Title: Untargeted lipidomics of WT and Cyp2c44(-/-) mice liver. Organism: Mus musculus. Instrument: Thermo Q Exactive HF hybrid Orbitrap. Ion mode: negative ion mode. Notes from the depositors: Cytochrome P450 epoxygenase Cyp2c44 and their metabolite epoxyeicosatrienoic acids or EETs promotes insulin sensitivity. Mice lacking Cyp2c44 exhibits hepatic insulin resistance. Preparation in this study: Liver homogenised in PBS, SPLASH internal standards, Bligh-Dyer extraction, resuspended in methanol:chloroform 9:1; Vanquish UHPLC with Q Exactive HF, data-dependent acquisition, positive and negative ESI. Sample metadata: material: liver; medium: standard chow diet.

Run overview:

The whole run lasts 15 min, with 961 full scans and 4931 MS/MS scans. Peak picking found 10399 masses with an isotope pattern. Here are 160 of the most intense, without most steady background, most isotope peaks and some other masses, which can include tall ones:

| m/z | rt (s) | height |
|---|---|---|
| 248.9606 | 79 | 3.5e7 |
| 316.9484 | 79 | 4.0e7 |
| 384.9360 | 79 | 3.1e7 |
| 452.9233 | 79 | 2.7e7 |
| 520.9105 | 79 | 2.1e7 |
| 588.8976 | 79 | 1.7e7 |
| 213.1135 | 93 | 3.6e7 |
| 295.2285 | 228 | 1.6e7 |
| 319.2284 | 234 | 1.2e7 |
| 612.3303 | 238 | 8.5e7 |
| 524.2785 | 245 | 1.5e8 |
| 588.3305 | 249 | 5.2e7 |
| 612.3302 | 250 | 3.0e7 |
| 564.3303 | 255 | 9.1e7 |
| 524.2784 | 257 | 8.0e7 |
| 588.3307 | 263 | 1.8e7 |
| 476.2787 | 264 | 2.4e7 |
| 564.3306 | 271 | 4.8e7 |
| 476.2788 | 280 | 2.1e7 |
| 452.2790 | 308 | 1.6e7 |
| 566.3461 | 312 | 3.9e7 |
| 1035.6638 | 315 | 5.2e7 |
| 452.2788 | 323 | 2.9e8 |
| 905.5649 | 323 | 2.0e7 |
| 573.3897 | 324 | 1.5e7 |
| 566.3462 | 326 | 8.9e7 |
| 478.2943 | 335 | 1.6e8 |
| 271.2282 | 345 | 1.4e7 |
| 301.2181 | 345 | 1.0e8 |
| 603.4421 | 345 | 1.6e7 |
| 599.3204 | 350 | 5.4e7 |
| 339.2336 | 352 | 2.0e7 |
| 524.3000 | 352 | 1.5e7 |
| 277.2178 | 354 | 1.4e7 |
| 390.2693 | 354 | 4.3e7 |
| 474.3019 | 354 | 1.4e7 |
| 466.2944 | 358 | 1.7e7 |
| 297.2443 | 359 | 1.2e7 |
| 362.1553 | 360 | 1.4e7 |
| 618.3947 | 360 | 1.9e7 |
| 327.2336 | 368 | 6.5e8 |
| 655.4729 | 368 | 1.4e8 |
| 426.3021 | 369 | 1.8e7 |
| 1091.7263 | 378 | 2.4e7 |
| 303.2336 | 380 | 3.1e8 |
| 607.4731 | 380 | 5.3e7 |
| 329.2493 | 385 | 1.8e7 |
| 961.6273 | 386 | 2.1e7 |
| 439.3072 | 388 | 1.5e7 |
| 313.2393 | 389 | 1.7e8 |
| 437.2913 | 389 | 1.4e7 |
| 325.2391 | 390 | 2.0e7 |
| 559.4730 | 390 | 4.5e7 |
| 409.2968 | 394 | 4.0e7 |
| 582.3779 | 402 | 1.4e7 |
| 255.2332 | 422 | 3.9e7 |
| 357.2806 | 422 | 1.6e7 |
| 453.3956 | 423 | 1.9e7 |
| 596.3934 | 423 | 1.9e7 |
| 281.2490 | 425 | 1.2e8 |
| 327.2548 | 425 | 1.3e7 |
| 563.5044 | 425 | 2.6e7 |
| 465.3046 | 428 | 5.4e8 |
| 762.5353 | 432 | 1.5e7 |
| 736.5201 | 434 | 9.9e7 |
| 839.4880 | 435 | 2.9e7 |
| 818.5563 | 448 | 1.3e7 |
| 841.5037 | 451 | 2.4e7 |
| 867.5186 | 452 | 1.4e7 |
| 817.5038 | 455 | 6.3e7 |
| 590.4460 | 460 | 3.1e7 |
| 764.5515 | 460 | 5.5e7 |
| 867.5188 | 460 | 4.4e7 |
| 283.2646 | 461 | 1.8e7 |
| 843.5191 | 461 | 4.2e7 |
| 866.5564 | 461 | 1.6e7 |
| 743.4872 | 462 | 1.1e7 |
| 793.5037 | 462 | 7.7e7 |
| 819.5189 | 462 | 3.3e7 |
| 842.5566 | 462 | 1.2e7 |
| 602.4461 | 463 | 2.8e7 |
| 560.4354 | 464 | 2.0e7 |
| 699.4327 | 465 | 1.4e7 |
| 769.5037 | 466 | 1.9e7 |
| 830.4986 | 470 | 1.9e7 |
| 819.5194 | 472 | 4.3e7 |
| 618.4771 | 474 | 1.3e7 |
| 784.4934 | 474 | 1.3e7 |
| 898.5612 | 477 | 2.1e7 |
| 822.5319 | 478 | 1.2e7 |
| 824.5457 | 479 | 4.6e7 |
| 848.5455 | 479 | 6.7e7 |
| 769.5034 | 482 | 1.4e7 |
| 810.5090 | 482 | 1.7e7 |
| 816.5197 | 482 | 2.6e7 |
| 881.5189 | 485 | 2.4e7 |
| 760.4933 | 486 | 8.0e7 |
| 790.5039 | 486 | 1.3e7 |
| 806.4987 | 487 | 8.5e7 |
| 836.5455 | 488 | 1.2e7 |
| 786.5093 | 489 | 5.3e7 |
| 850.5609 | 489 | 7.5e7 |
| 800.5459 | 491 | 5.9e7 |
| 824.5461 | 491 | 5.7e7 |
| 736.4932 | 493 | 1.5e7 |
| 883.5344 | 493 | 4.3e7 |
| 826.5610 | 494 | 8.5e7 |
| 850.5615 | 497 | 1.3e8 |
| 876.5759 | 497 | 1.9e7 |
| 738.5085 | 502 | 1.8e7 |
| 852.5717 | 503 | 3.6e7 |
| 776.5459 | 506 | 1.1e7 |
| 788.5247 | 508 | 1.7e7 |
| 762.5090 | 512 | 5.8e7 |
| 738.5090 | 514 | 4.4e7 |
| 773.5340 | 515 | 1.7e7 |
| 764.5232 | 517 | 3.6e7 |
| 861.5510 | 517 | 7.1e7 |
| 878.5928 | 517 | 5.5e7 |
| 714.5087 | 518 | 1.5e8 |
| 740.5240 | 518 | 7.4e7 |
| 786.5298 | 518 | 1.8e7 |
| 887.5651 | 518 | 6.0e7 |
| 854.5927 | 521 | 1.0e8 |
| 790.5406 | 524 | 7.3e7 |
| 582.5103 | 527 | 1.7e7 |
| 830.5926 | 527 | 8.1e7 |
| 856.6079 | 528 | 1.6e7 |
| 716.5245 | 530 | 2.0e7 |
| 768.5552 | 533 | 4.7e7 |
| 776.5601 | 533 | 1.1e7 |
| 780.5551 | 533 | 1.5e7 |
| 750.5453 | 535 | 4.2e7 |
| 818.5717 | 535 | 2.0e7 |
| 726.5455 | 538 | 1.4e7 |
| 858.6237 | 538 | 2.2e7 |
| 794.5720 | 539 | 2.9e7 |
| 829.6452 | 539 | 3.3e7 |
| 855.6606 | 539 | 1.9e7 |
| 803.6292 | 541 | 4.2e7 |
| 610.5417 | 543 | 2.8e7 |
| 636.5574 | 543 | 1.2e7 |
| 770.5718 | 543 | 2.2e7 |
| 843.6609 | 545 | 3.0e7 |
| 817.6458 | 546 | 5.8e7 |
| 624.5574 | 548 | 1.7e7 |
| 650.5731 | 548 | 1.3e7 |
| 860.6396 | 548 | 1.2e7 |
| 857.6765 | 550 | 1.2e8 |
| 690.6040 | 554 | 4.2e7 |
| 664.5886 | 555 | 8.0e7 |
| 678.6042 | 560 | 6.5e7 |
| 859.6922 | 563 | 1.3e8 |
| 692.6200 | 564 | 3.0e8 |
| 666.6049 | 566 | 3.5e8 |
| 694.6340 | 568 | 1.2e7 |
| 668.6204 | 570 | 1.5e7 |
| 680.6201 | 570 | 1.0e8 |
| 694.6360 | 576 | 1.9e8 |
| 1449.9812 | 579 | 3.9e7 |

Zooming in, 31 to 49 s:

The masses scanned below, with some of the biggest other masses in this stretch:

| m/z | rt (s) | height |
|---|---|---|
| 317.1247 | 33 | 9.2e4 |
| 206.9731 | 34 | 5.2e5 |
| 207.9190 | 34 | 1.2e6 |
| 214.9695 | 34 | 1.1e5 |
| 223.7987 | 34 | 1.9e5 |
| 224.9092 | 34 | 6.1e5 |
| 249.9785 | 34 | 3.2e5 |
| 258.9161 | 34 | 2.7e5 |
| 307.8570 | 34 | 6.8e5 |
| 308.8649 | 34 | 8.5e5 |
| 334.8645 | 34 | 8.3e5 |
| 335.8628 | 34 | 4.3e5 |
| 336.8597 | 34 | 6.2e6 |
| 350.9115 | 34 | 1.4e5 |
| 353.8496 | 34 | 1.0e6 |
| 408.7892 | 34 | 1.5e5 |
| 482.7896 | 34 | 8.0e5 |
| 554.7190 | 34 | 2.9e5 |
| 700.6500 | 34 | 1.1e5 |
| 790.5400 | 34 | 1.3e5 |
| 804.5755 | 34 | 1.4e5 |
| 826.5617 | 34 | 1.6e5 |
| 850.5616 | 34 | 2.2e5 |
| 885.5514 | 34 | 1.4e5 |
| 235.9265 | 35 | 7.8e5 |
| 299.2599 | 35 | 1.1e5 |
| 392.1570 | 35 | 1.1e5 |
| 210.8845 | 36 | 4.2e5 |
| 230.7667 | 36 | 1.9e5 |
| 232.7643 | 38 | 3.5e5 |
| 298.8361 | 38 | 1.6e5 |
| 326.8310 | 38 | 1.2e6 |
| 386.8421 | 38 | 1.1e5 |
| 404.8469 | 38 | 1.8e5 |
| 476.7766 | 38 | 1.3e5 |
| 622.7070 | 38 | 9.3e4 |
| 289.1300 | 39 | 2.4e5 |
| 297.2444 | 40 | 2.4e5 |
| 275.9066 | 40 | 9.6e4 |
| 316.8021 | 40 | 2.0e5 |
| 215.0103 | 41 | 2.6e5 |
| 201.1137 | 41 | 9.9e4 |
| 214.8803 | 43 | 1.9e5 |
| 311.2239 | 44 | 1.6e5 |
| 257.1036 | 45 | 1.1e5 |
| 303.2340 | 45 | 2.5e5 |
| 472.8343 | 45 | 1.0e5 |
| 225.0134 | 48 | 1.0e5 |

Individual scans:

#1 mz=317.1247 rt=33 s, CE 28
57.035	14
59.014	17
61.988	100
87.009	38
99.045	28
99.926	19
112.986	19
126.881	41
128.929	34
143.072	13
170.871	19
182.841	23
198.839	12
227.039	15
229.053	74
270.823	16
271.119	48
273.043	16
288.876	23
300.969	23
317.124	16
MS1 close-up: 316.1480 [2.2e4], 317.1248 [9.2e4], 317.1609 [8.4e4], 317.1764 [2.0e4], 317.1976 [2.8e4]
Ion formula probably C14H21O8-. Much of the strong signal is not assigned to this ion. The spectrum may be mixed.

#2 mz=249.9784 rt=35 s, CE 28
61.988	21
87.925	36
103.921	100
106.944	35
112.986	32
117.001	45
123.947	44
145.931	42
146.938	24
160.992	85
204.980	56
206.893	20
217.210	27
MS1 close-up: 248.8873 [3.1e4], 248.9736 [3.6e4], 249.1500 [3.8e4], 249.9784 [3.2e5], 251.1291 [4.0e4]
Reads as inorganic or metal-containing ion. Estimated probability 0.80.

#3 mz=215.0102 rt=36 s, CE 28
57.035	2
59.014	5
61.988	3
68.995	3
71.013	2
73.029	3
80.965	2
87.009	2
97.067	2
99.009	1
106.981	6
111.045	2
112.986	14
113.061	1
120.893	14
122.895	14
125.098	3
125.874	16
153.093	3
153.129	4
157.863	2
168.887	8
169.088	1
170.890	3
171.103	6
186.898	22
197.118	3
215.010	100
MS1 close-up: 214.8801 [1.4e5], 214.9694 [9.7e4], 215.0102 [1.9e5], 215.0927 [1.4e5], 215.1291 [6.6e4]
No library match. No formula scored well. Small ions: 111.045 C6H7O2-, 99.009 C4H3O3-, 87.009 C3H3O3-, 59.014 C2H3O2-, 57.035 C3H5O-. The spectrum may be mixed.

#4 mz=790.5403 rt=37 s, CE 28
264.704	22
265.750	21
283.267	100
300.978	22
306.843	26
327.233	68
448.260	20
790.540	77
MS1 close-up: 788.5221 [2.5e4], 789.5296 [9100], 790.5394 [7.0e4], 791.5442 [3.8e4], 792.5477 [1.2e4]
The ion is C45H77NO8P-.

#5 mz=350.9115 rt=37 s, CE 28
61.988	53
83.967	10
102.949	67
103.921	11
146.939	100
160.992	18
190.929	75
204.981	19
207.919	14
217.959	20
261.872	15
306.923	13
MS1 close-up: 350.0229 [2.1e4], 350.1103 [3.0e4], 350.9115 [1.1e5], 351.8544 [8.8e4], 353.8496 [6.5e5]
Reads as inorganic or metal-containing ion. Estimated probability 0.80.

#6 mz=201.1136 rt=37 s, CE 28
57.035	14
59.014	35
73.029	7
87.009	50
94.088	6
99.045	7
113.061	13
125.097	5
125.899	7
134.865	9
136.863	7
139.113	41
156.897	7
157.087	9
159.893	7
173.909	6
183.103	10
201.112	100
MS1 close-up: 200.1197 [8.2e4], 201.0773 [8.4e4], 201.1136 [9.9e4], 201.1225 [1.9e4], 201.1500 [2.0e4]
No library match. Ranked ion formulas (unconfirmed): C10H17O4- 0.94. Under C10H17O4-: assigned product ions: 183.103 C10H15O3-, 157.087 C8H13O3-, 139.113 C9H15O-, 125.097 C8H13O-, 113.061 C6H9O2-, 99.045 C5H7O2-, 87.009 C3H3O3-, 73.029 C3H5O2-, 59.014 C2H3O2-, 57.035 C3H5O-. The spectrum may be mixed.

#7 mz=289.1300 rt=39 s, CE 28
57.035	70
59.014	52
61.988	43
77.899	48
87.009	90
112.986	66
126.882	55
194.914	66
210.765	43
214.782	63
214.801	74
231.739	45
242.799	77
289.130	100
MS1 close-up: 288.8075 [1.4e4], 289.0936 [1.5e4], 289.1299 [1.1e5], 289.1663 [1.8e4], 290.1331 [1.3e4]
Ion formula probably C13H21O7-. This scan alone may not settle the call. Much of the strong signal is not assigned to this ion.

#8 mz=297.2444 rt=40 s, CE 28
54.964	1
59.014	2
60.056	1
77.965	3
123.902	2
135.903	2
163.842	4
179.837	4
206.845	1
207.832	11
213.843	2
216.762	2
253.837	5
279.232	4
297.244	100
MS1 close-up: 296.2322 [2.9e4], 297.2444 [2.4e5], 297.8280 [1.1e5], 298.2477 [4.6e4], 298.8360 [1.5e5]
Ion formula probably C18H33O3-.

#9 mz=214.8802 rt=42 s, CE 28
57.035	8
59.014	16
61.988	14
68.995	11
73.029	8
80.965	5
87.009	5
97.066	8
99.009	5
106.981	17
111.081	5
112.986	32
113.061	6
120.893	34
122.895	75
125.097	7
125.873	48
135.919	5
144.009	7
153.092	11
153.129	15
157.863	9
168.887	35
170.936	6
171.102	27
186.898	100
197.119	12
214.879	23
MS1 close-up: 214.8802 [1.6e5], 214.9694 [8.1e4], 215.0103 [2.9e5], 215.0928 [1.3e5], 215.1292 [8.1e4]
Reads as inorganic or metal-containing ion. This scan alone may not settle the call. Estimated probability 0.76. The spectrum may be mixed.

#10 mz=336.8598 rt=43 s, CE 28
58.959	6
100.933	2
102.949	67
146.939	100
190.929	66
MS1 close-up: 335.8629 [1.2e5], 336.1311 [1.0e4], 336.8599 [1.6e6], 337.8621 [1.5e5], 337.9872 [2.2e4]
Reads as inorganic or metal-containing ion. Estimated probability 0.80.

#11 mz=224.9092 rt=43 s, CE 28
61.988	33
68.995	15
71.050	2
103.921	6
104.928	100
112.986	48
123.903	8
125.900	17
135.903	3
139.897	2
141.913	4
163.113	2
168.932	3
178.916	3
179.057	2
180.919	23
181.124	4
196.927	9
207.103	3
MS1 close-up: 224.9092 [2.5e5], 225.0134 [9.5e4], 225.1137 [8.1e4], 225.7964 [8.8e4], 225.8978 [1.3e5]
Reads as inorganic or metal-containing ion. Estimated probability 0.80. The spectrum may be mixed.

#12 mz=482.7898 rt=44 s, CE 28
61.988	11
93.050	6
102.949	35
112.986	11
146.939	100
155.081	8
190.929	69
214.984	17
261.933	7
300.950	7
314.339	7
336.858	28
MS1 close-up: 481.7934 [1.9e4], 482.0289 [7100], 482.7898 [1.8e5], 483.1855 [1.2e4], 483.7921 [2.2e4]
Reads as inorganic or metal-containing ion. Estimated probability 0.80.

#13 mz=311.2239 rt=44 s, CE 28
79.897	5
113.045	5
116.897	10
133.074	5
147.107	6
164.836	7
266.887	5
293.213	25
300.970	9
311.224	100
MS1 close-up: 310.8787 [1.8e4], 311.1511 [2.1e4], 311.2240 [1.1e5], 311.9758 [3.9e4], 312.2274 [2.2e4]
Ion formula probably C18H31O4-.

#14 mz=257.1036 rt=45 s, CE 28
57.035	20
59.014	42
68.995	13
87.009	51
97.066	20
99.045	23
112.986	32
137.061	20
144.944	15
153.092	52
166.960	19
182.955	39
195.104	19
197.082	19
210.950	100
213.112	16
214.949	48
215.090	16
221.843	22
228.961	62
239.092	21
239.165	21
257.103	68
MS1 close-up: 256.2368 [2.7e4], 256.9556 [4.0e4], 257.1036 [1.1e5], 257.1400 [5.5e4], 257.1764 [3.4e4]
Ion formula probably C12H17O6-. This spectrum alone may not be enough to confirm it. The spectrum may be mixed.

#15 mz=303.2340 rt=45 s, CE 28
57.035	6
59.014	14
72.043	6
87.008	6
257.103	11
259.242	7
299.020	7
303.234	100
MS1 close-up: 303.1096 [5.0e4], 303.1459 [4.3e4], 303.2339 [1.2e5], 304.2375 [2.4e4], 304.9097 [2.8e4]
Ion formula probably C20H31O2-. The spectrum may be mixed.

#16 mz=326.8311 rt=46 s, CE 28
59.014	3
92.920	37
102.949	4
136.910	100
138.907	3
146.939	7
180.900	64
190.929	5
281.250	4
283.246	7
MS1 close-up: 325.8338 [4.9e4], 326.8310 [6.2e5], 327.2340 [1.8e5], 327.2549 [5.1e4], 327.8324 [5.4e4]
Reads as inorganic or metal-containing ion. Estimated probability 0.80.

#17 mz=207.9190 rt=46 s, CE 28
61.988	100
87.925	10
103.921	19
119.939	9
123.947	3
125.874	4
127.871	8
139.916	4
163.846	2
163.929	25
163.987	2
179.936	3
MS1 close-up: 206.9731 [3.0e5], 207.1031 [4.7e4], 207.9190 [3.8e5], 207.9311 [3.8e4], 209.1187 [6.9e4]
Reads as inorganic or metal-containing ion. Estimated probability 0.80.

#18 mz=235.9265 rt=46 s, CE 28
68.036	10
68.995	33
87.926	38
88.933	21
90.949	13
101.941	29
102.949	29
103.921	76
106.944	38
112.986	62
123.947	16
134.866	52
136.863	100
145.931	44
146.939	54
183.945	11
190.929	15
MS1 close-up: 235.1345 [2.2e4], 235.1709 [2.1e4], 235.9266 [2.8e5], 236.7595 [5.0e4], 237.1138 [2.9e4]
Reads as inorganic or metal-containing ion. Estimated probability 0.80.

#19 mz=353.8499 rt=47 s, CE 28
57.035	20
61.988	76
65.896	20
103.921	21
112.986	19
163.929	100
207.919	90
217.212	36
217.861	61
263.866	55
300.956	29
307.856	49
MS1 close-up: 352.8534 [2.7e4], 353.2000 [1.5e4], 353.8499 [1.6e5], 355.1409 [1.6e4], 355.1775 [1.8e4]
Reads as inorganic or metal-containing ion. Estimated probability 0.80.

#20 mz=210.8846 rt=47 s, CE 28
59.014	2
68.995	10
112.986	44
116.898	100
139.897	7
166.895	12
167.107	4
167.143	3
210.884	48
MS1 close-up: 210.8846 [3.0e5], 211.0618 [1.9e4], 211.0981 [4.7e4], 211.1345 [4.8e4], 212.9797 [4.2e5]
Reads as inorganic or metal-containing ion. Estimated probability 0.80.

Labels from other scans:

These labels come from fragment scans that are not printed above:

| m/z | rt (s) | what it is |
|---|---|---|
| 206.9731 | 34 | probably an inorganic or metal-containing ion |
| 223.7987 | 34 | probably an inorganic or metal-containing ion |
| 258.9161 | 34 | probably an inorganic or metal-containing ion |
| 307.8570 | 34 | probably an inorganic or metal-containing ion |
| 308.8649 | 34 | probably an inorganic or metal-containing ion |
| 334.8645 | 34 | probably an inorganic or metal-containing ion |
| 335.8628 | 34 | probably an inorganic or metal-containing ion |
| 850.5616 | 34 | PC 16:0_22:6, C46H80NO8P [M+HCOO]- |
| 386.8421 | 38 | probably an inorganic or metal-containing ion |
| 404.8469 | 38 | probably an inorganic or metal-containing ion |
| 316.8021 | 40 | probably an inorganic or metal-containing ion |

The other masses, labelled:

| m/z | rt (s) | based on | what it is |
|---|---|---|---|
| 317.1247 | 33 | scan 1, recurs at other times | tentatively C14H21O8- (the spectrum may be mixed) (perhaps background, or a peak's tail) |
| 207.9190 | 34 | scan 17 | probably an inorganic or metal-containing ion |
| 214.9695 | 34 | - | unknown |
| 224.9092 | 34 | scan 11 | probably an inorganic or metal-containing ion |
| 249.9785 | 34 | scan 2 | probably an inorganic or metal-containing ion |
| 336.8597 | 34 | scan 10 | probably an inorganic or metal-containing ion |
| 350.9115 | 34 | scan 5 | probably an inorganic or metal-containing ion |
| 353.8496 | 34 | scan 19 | probably an inorganic or metal-containing ion |
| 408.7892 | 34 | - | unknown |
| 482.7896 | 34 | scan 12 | probably an inorganic or metal-containing ion |
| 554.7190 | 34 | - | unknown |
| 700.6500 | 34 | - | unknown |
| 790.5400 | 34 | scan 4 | probably C45H77NO8P- |
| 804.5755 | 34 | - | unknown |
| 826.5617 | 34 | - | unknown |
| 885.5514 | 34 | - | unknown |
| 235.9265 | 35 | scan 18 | probably an inorganic or metal-containing ion |
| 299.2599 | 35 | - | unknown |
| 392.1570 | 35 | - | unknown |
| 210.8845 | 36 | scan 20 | probably an inorganic or metal-containing ion |
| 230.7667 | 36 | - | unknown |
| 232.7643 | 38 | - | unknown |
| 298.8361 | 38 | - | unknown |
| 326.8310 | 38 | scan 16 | probably an inorganic or metal-containing ion |
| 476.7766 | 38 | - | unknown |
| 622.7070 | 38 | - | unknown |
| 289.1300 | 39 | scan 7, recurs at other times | tentatively C13H21O7- (the spectrum may be mixed) (perhaps background, or a peak's tail) |
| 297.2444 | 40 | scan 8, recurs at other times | tentatively C18H33O3- (perhaps background, or a peak's tail) |
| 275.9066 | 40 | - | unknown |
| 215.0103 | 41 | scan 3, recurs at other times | unknown (perhaps background, or a peak's tail) |
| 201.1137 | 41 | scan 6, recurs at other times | unknown (perhaps background, or a peak's tail) |
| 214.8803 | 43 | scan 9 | probably an inorganic or metal-containing ion |
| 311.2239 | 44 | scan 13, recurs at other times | tentatively C18H31O4- (perhaps background, or a peak's tail) |
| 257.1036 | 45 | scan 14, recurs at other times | tentatively C12H17O6- (the spectrum may be mixed) (perhaps background, or a peak's tail) |
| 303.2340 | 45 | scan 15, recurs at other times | tentatively C20H31O2- (the spectrum may be mixed) (perhaps background, or a peak's tail) |
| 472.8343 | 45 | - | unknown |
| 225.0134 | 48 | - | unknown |